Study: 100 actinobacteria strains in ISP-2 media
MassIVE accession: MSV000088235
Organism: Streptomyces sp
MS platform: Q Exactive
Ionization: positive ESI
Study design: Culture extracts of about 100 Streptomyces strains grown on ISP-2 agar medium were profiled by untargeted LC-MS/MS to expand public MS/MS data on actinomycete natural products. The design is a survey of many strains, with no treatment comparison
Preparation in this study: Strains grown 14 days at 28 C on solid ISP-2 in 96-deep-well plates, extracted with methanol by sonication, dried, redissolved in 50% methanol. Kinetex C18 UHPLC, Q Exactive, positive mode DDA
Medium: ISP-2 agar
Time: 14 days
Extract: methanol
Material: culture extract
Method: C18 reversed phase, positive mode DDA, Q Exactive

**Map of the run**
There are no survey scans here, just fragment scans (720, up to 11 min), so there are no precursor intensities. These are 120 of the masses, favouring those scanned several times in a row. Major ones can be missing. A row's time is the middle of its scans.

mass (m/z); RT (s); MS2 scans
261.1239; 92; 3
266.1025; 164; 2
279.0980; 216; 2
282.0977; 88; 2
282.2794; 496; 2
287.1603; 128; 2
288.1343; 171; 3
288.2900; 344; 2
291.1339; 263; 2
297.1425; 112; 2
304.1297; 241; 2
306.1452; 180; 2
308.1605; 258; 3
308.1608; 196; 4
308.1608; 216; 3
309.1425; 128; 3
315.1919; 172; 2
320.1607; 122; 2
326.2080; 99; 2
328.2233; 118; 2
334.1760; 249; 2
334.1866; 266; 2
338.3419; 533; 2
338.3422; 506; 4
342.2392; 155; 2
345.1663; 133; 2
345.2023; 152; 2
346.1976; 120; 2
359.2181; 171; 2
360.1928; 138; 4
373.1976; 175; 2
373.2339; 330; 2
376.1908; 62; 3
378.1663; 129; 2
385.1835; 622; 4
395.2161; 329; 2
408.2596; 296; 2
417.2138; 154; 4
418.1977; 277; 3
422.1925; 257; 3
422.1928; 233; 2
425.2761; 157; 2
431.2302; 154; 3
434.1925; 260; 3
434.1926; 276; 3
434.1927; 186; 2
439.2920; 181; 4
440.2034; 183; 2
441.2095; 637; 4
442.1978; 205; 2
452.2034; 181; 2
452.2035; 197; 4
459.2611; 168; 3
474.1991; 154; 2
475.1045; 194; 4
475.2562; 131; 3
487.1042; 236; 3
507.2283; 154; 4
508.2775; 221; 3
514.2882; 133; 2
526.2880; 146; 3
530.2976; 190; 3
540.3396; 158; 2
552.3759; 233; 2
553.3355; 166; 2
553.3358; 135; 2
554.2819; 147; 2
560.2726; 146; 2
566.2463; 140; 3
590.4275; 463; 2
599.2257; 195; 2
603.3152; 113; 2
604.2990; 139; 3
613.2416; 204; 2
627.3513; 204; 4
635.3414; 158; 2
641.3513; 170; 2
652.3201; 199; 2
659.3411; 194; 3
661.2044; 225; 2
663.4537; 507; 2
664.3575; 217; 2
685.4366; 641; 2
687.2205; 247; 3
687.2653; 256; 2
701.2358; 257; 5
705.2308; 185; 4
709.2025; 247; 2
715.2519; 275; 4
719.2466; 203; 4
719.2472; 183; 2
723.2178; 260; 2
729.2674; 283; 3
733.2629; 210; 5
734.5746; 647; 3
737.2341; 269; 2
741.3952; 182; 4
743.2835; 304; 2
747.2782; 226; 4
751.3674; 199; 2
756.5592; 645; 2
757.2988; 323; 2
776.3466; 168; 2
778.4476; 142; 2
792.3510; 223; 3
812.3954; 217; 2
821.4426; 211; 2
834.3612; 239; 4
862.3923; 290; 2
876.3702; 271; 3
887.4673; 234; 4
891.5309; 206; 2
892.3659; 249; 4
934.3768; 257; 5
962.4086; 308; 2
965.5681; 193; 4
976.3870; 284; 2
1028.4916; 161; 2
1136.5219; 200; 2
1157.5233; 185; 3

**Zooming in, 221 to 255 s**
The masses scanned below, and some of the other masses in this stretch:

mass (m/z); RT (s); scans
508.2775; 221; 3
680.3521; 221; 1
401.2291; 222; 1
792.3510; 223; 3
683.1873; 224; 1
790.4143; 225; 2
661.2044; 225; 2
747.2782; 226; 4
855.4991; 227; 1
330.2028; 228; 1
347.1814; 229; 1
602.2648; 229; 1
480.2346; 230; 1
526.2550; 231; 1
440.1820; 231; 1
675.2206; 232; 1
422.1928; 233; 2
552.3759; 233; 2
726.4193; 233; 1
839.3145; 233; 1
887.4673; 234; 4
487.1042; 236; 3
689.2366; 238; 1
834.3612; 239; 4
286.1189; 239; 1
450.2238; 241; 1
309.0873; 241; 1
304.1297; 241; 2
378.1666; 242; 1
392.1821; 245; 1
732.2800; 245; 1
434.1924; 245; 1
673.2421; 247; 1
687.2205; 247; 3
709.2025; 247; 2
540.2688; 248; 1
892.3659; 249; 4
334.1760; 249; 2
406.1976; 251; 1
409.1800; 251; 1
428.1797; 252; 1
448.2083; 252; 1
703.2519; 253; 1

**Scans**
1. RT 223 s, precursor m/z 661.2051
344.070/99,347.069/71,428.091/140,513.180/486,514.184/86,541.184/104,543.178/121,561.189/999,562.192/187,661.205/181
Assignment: Candidate ion formulas, none certain: C34H33N2O12+ 0.08.

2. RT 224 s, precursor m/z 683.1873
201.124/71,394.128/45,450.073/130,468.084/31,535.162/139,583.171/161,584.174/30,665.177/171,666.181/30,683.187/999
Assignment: Ion C26H29F2N8O12+; neutral C26H28F2N8O12, RDBE 16; structure open.
Assigned peaks:
m/z 201.124 C9H17N2O3+
m/z 665.177 C26H27F2N8O11+ loss of H2O
m/z 683.187 C26H29F2N8O12+ (precursor)

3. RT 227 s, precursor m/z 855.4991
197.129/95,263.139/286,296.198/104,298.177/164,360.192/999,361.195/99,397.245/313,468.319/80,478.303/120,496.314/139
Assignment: Tentatively CC(C)C(NC(=O)C(NC(=O)C1CCCN1C(=O)C(N)C(C)O)C(C)C)C(=O)NC(C(=O)N1CCCC1C(=O)N1CCCC1C(=O)NC(Cc1ccccc1)C(=O)O)C(C)C or a related isomer (C43H66N8O10, [M+H]+).
Assigned peaks:
m/z 197.129 C10H17N2O2+
m/z 263.139 C14H19N2O3+
m/z 296.198 C15H26N3O3+

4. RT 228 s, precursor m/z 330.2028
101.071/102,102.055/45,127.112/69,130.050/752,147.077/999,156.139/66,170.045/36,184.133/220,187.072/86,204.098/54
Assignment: Likely formula C15H27N3O5 ([M+H]+, ion C15H28N3O5+).
Structure candidates for C15H27N3O5 [M+H]+, most likely first:
CCCCCCCC(=O)NCC(=O)NC(CCC(N)=O)C(=O)O (in silico): 0.24
other: 0.76
Assigned peaks:
m/z 101.071 C4H9N2O+
m/z 102.055 C4H8NO2+
m/z 127.112 C8H15O+
m/z 130.050 C5H8NO3+
m/z 147.077 C5H11N2O3+
m/z 156.139 C9H18NO+
m/z 184.133 C10H18NO2+
m/z 187.072 C7H11N2O4+
m/z 204.098 C7H14N3O4+

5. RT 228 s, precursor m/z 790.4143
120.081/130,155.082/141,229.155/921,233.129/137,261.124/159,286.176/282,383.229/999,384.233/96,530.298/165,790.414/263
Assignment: Likely CCC(C)C(NC(=O)C1CCCN1C(=O)CNC(=O)C1CCCN1C(=O)C(Cc1ccccc1)NC(=O)C1CCCN1C(=O)C(N)Cc1ccc(O)cc1)C(=O)O or a close isomer (C41H55N7O9, [M+H]+).
Assigned peaks:
m/z 120.081 C8H10N+
m/z 155.082 C7H11N2O2+
m/z 229.155 C11H21N2O3+
m/z 233.129 C13H17N2O2+
m/z 261.124 C14H17N2O3+
m/z 530.298 C27H40N5O6+
m/z 790.414 C41H56N7O9+ (precursor)

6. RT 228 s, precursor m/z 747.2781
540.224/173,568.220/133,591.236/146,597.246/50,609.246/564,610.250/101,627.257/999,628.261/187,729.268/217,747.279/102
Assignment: Candidate ion formulas, none certain: C36H44FN2O14+ 0.81; C39H43N2O13+ 0.10. Top candidate: [M+H]+ of C36H43FN2O14. Mass differences fit H2O to 729.268.

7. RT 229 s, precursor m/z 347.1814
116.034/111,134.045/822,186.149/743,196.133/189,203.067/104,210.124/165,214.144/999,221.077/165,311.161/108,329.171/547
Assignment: Likely formula C15H26N2O7 ([M+H]+, ion C15H27N2O7+).
Structure candidates for C15H26N2O7 [M+H]+, most likely first:
CCCCCCCC(=O)NC(CO)C(=O)NC(CC(=O)O)C(=O)O (in silico): 0.23
other: 0.77
Assigned peaks:
m/z 116.034 C4H6NO3+
m/z 134.045 C4H8NO4+
m/z 186.149 C10H20NO2+
m/z 196.133 C11H18NO2+
m/z 203.067 C7H11N2O5+
m/z 210.124 C12H18O3+•
m/z 214.144 C11H20NO3+
m/z 221.077 C7H13N2O6+
m/z 311.161 C15H23N2O5+ loss of 2 H2O
m/z 329.171 C15H25N2O6+ loss of H2O

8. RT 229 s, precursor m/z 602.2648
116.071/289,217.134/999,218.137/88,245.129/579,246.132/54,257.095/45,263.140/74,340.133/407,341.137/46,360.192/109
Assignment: Likely formula C29H39N5O7S ([M+H]+, ion C29H40N5O7S+).
Structure candidates for C29H39N5O7S [M+H]+, most likely first:
CSCCC(NC(=O)C1CCC(=O)N1)C(=O)N1CCCC1C(=O)NC(Cc1ccccc1)C(=O)N1CCCC1C(=O)O (in silico): 0.22
other: 0.78
Assigned peaks:
m/z 116.071 C5H10NO2+
m/z 217.134 C13H17N2O+
m/z 245.129 C14H17N2O2+
m/z 263.140 C14H19N2O3+
m/z 340.133 C15H22N3O4S+

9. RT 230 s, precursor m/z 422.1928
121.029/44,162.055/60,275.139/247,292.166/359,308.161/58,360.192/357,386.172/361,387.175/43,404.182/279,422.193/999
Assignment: Likely formula C20H27N3O7 ([M+H]+, ion C20H28N3O7+). Class: Carboxylic acids and derivatives.
Assigned peaks:
m/z 121.029 C7H5O2+
m/z 162.055 C9H8NO2+
m/z 275.139 C15H19N2O3+
m/z 292.166 C15H22N3O3+
m/z 308.161 C15H22N3O4+
m/z 360.192 C19H26N3O4+ loss of CH2O3
m/z 386.172 C20H24N3O5+ loss of 2 H2O
m/z 404.182 C20H26N3O6+ loss of H2O
m/z 422.193 C20H28N3O7+ (precursor)

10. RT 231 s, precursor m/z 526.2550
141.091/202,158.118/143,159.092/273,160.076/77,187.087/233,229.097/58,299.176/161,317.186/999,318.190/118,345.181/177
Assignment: Best ion formula, uncertain: C28H36N3O7+.
Assigned peaks:
m/z 141.091 C8H13O2+
m/z 158.118 C8H16NO2+
m/z 159.092 C10H11N2+
m/z 160.076 C10H10NO+
m/z 187.087 C11H11N2O+
m/z 229.097 C13H13N2O2+
m/z 299.176 C18H23N2O2+
m/z 317.186 C18H25N2O3+
m/z 345.181 C19H25N2O4+

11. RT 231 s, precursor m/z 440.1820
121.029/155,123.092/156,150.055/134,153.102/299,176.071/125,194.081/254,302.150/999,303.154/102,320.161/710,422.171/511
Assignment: Best ion formula, uncertain: C23H26N3O6+.
Assigned peaks:
m/z 121.029 C7H5O2+
m/z 123.092 C7H11N2+
m/z 150.055 C8H8NO2+
m/z 153.102 C8H13N2O+
m/z 176.071 C10H10NO2+
m/z 194.081 C10H12NO3+
m/z 302.150 C16H20N3O3+
m/z 320.161 C16H22N3O4+
m/z 422.171 C23H24N3O5+ loss of H2O

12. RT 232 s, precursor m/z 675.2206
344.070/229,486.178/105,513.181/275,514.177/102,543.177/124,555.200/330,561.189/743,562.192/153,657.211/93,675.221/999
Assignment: Mass differences fit H2O to 657.211, C5H8O4 to 543.177.

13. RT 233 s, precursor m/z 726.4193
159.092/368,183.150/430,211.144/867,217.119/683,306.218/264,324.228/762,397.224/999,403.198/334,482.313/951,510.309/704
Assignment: Best ion formula, uncertain: C37H56N7O8+.
Assigned peaks:
m/z 159.092 C10H11N2+
m/z 183.150 C10H19N2O+
m/z 211.144 C11H19N2O2+
m/z 306.218 C17H28N3O2+
m/z 324.228 C17H30N3O3+
m/z 403.198 C20H27N4O5+

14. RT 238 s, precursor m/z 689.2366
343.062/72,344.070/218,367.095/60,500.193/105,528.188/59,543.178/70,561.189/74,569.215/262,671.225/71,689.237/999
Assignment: Mass differences fit H2O to 671.225, C6H10O4 to 543.178.

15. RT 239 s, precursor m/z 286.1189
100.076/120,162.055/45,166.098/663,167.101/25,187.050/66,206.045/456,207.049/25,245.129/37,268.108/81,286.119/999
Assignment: Mass differences fit H2O to 268.108. Fragments with one fitting formula: 100.076 C5H10NO+.

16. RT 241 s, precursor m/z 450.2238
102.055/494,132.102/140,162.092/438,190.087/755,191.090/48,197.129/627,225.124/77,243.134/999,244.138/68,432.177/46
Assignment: Likely formula C22H31N3O7 ([M+H]+, ion C22H32N3O7+).
Structure candidates for C22H31N3O7 [M+H]+, most likely first:
CC(=O)NC(Cc1ccccc1)C(=O)NC(CC(C)C)C(=O)NC(CCC(=O)O)C(=O)O: 0.19
CCC(C)C(NC(=O)C(CCC(=O)O)NC(=O)C(Cc1ccccc1)NC(C)=O)C(=O)O (in silico): 0.05
CC(=O)NC(Cc1ccccc1)C(=O)NC(CCC(=O)O)C(=O)NC(CC(C)C)C(=O)O (in silico): 0.03
other: 0.73
Assigned peaks:
m/z 102.055 C4H8NO2+
m/z 132.102 C6H14NO2+
m/z 162.092 C10H12NO+
m/z 190.087 C11H12NO2+
m/z 197.129 C10H17N2O2+
m/z 225.124 C11H17N2O3+
m/z 243.134 C11H19N2O4+

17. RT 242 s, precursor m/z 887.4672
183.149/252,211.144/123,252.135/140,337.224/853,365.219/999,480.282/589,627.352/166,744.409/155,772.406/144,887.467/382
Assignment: Likely formula C46H62N8O10 ([M+H]+, ion C46H63N8O10+).
Assigned peaks:
m/z 183.149 C10H19N2O+
m/z 211.144 C11H19N2O2+
m/z 252.135 C12H18N3O3+
m/z 887.467 C46H63N8O10+ (precursor)

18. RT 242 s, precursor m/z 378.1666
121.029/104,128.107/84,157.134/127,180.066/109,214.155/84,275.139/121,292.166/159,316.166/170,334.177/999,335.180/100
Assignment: Best ion formula, uncertain: C18H24N3O6+.
Assigned peaks:
m/z 121.029 C7H5O2+
m/z 128.107 C7H14NO+
m/z 157.134 C8H17N2O+
m/z 180.066 C9H10NO3+
m/z 214.155 C10H20N3O2+
m/z 275.139 C15H19N2O3+
m/z 292.166 C15H22N3O3+ loss of C3H2O3
m/z 316.166 C17H22N3O3+ loss of CH2O3
m/z 334.177 C17H24N3O4+ loss of CO2

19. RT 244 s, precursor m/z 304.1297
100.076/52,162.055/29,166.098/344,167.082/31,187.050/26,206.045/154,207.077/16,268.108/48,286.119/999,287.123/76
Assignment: Best ion formula, uncertain: C15H18N3O4+.
Assigned peaks:
m/z 100.076 C5H10NO+
m/z 166.098 C8H12N3O+
m/z 206.045 C10H8NO4+ loss of C5H10N2
m/z 268.108 C15H14N3O2+ loss of 2 H2O
m/z 286.119 C15H16N3O3+ loss of H2O

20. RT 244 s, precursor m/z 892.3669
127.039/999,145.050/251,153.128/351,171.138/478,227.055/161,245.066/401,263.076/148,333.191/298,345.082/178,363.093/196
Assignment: Likely formula C36H58O24 ([M+NH4]+, ion C36H62NO24+).
Assigned peaks:
m/z 127.039 C6H7O3+
m/z 145.050 C6H9O4+
m/z 153.128 C10H17O+
m/z 171.138 C10H19O2+
m/z 227.055 C10H11O6+
m/z 245.066 C10H13O7+
m/z 263.076 C10H15O8+
m/z 333.191 C16H29O7+
m/z 345.082 C14H17O10+
m/z 363.093 C14H19O11+

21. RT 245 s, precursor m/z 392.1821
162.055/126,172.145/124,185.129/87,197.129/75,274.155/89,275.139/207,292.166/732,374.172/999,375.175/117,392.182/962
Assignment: Likely formula C19H25N3O6 ([M+H]+, ion C19H26N3O6+).
Assigned peaks:
m/z 162.055 C9H8NO2+
m/z 172.145 C8H18N3O+
m/z 185.129 C9H17N2O2+
m/z 197.129 C10H17N2O2+
m/z 274.155 C15H20N3O2+
m/z 275.139 C15H19N2O3+
m/z 292.166 C15H22N3O3+
m/z 374.172 C19H24N3O5+ loss of H2O
m/z 392.182 C19H26N3O6+ (precursor)

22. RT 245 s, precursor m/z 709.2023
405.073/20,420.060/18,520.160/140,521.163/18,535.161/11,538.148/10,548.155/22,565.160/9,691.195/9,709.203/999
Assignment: Candidate ion formulas, none certain: C38H33N2O12+ 0.29.

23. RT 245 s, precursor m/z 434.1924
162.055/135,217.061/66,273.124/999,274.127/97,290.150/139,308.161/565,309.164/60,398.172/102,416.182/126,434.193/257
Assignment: Best ion formula, uncertain: C21H28N3O7+.
Assigned peaks:
m/z 162.055 C9H8NO2+
m/z 217.061 C11H9N2O3+
m/z 273.124 C15H17N2O3+
m/z 290.150 C15H20N3O3+
m/z 308.161 C15H22N3O4+
m/z 398.172 C21H24N3O5+ loss of 2 H2O
m/z 416.182 C21H26N3O6+ loss of H2O
m/z 434.193 C21H28N3O7+ (precursor)

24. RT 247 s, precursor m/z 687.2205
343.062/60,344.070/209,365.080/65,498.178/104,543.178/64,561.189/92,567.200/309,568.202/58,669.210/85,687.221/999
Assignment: Candidate ion formulas, none certain: C30H37F2N2O14+ 0.88; C36H35N2O12+ 0.10. Top candidate: [M+H]+ of C30H36F2N2O14. Mass differences fit H2O to 669.210.

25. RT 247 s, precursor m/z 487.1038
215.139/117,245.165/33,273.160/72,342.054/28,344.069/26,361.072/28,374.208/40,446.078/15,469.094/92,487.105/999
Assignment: Mass differences fit H2O to 469.094.

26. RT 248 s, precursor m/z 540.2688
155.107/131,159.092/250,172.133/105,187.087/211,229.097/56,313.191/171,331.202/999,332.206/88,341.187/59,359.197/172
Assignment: Fragments with one fitting formula: 172.133 C9H18NO2+, 159.092 C10H11N2+, 155.107 C9H15O2+.

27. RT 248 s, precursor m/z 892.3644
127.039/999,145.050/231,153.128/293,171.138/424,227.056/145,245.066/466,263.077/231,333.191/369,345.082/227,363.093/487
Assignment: Likely formula C36H58O24 ([M+NH4]+, ion C36H62NO24+).
Assigned peaks:
m/z 127.039 C6H7O3+
m/z 145.050 C6H9O4+
m/z 153.128 C10H17O+
m/z 171.138 C10H19O2+
m/z 227.056 C10H11O6+
m/z 245.066 C10H13O7+
m/z 263.077 C10H15O8+
m/z 333.191 C16H29O7+
m/z 345.082 C14H17O10+
m/z 363.093 C14H19O11+

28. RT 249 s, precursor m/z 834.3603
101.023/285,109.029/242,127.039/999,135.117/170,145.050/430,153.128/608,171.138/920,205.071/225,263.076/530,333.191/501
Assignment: Fragments with one fitting formula: 171.138 C10H19O2+, 153.128 C10H17O+, 135.117 C10H15+, 127.039 C6H7O3+, 109.029 C6H5O2+, 101.023 C4H5O3+.

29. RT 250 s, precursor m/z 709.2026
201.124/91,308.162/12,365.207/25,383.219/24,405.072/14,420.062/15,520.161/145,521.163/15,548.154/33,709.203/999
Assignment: Candidate ion formulas, none certain: C38H33N2O12+ 0.29.

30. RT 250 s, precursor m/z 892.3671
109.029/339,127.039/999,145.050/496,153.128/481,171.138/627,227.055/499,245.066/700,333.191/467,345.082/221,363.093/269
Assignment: Likely formula C36H58O24 ([M+NH4]+, ion C36H62NO24+).
Assigned peaks:
m/z 109.029 C6H5O2+
m/z 127.039 C6H7O3+
m/z 145.050 C6H9O4+
m/z 153.128 C10H17O+
m/z 171.138 C10H19O2+
m/z 227.055 C10H11O6+
m/z 245.066 C10H13O7+
m/z 333.191 C16H29O7+
m/z 345.082 C14H17O10+
m/z 363.093 C14H19O11+

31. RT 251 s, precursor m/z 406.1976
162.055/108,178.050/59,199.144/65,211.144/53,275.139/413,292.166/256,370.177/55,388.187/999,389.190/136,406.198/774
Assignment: Likely formula C20H27N3O6 ([M+H]+, ion C20H28N3O6+).
Assigned peaks:
m/z 162.055 C9H8NO2+
m/z 178.050 C9H8NO3+
m/z 199.144 C10H19N2O2+
m/z 211.144 C11H19N2O2+
m/z 275.139 C15H19N2O3+
m/z 292.166 C15H22N3O3+
m/z 370.177 C20H24N3O4+ loss of 2 H2O
m/z 388.187 C20H26N3O5+ loss of H2O
m/z 406.198 C20H28N3O6+ (precursor)

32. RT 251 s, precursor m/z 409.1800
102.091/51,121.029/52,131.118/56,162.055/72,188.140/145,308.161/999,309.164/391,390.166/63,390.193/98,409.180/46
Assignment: Fragments with one fitting formula: 131.118 C6H15N2O+, 102.091 C5H12NO+.

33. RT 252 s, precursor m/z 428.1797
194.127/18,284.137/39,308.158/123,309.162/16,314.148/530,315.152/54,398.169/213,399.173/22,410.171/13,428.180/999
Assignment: Appears at about the same time as scan 31, and the two masses fit one molecule, C20H27N3O6, as [M+H]+ there and [M+Na]+ here. The ion is then C20H27N3NaO6+.
Assigned peaks:
m/z 284.137 C14H19N3NaO2+
m/z 308.158 C13H23N3NaO4+
m/z 314.148 C15H21N3NaO3+
m/z 398.169 C19H25N3NaO5+ loss of CH2O
m/z 428.180 C20H27N3NaO6+ (precursor)

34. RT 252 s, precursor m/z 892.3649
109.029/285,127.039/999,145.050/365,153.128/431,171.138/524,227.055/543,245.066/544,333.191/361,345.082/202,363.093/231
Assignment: Likely formula C36H58O24 ([M+NH4]+, ion C36H62NO24+).
Assigned peaks:
m/z 109.029 C6H5O2+
m/z 127.039 C6H7O3+
m/z 145.050 C6H9O4+
m/z 153.128 C10H17O+
m/z 171.138 C10H19O2+
m/z 227.055 C10H11O6+
m/z 245.066 C10H13O7+
m/z 333.191 C16H29O7+
m/z 345.082 C14H17O10+
m/z 363.093 C14H19O11+

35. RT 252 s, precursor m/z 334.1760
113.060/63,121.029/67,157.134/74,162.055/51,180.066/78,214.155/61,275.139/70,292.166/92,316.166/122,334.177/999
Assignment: Likely formula C17H23N3O4 ([M+H]+, ion C17H24N3O4+).
Structure candidates for C17H23N3O4 [M+H]+, most likely first:
CC(=O)NCCCCCNC(=O)C1COC(c2ccccc2O)=N1 (in silico): 0.10
other: 0.90
Assigned peaks:
m/z 113.060 C6H9O2+
m/z 121.029 C7H5O2+
m/z 157.134 C8H17N2O+
m/z 162.055 C9H8NO2+
m/z 180.066 C9H10NO3+
m/z 214.155 C10H20N3O2+
m/z 275.139 C15H19N2O3+ loss of C2H5NO
m/z 292.166 C15H22N3O3+ loss of C2H2O
m/z 316.166 C17H22N3O3+ loss of H2O
m/z 334.177 C17H24N3O4+ (precursor)

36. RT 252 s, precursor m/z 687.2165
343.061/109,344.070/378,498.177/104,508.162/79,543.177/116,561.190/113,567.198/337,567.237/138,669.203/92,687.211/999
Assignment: Candidate ion formulas, none certain: C34H36N2NaO12+ 0.21.

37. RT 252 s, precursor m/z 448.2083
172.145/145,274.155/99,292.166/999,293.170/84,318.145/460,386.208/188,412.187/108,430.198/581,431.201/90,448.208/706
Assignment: Candidate ion formulas, none certain: C22H30N3O7+ 0.87. Top candidate: [M+H]+ of C22H29N3O7. Under C22H30N3O7+: assigned ions: 430.198 C22H28N3O6+, 412.187 C22H26N3O5+, 386.208 C21H28N3O4+, 318.145 C16H20N3O4+, 292.166 C15H22N3O3+, 274.155 C15H20N3O2+, 172.145 C8H18N3O+. Mass differences fit H2O to 430.198, 2 H2O to 412.187.

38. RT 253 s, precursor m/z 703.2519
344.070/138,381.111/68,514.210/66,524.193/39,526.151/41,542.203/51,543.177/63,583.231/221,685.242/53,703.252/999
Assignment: Candidate ion formulas, none certain: C34H40FN2O13+ 0.80. Top candidate: [M+H]+ of C34H39FN2O13. Under C34H40FN2O13+: peaks explained: 685.242 C34H38FN2O12+, 543.177 C27H28FN2O9+, 526.151 C27H25FNO9+. Mass differences fit H2O to 685.242.

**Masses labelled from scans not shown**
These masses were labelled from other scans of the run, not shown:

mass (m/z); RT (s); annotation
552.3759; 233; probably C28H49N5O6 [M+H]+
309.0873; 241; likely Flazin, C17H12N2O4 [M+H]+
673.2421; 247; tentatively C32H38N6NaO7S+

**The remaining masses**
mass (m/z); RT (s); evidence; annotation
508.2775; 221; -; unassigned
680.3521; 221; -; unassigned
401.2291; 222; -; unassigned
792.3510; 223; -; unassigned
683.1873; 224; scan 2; C26H29F2N8O12+
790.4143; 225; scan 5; likely CCC(C)C(NC(=O)C1CCCN1C(=O)CNC(=O)C1CCCN1C(=O)C(Cc1ccccc1)NC(=O)C1CCCN1C(=O)C(N)Cc1ccc(O)cc1)C(=O)O or an isomer, C41H55N7O9 [M+H]+
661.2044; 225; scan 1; unassigned
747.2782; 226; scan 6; unassigned
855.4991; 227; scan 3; tentatively CC(C)C(NC(=O)C(NC(=O)C1CCCN1C(=O)C(N)C(C)O)C(C)C)C(=O)NC(C(=O)N1CCCC1C(=O)N1CCCC1C(=O)NC(Cc1ccccc1)C(=O)O)C(C)C or an isomer, C43H66N8O10 [M+H]+
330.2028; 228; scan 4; probably C15H27N3O5 [M+H]+
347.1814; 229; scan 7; probably C15H26N2O7 [M+H]+
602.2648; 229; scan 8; probably C29H39N5O7S [M+H]+
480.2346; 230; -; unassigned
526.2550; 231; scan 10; tentatively C28H36N3O7+
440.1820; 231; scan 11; tentatively C23H26N3O6+
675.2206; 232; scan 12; unassigned
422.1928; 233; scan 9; probably C20H27N3O7 [M+H]+
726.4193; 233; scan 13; tentatively C37H56N7O8+
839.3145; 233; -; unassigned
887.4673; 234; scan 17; probably C46H62N8O10 [M+H]+
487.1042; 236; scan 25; unassigned
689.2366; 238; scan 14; unassigned
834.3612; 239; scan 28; unassigned
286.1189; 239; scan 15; unassigned
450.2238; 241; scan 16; probably C22H31N3O7 [M+H]+
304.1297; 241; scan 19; tentatively C15H18N3O4+
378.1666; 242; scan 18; tentatively C18H24N3O6+
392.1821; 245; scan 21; probably C19H25N3O6 [M+H]+
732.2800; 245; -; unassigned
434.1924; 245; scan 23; tentatively C21H28N3O7+
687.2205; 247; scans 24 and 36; unassigned
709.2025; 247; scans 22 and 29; unassigned
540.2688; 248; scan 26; unassigned
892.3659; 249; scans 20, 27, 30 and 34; probably C36H58O24 [M+NH4]+
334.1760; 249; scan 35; probably C17H23N3O4 [M+H]+
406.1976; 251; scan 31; probably C20H27N3O6 [M+H]+
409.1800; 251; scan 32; unassigned
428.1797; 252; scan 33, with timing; probably [M+Na]+ of the molecule that gives 406.1976 (C20H27N3O6)
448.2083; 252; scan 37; unassigned
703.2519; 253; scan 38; unassigned

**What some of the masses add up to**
- At 251 s, 2 masses probably come from one molecule, C20H27N3O6: 406.1976 [M+H]+ and 428.1797 [M+Na]+.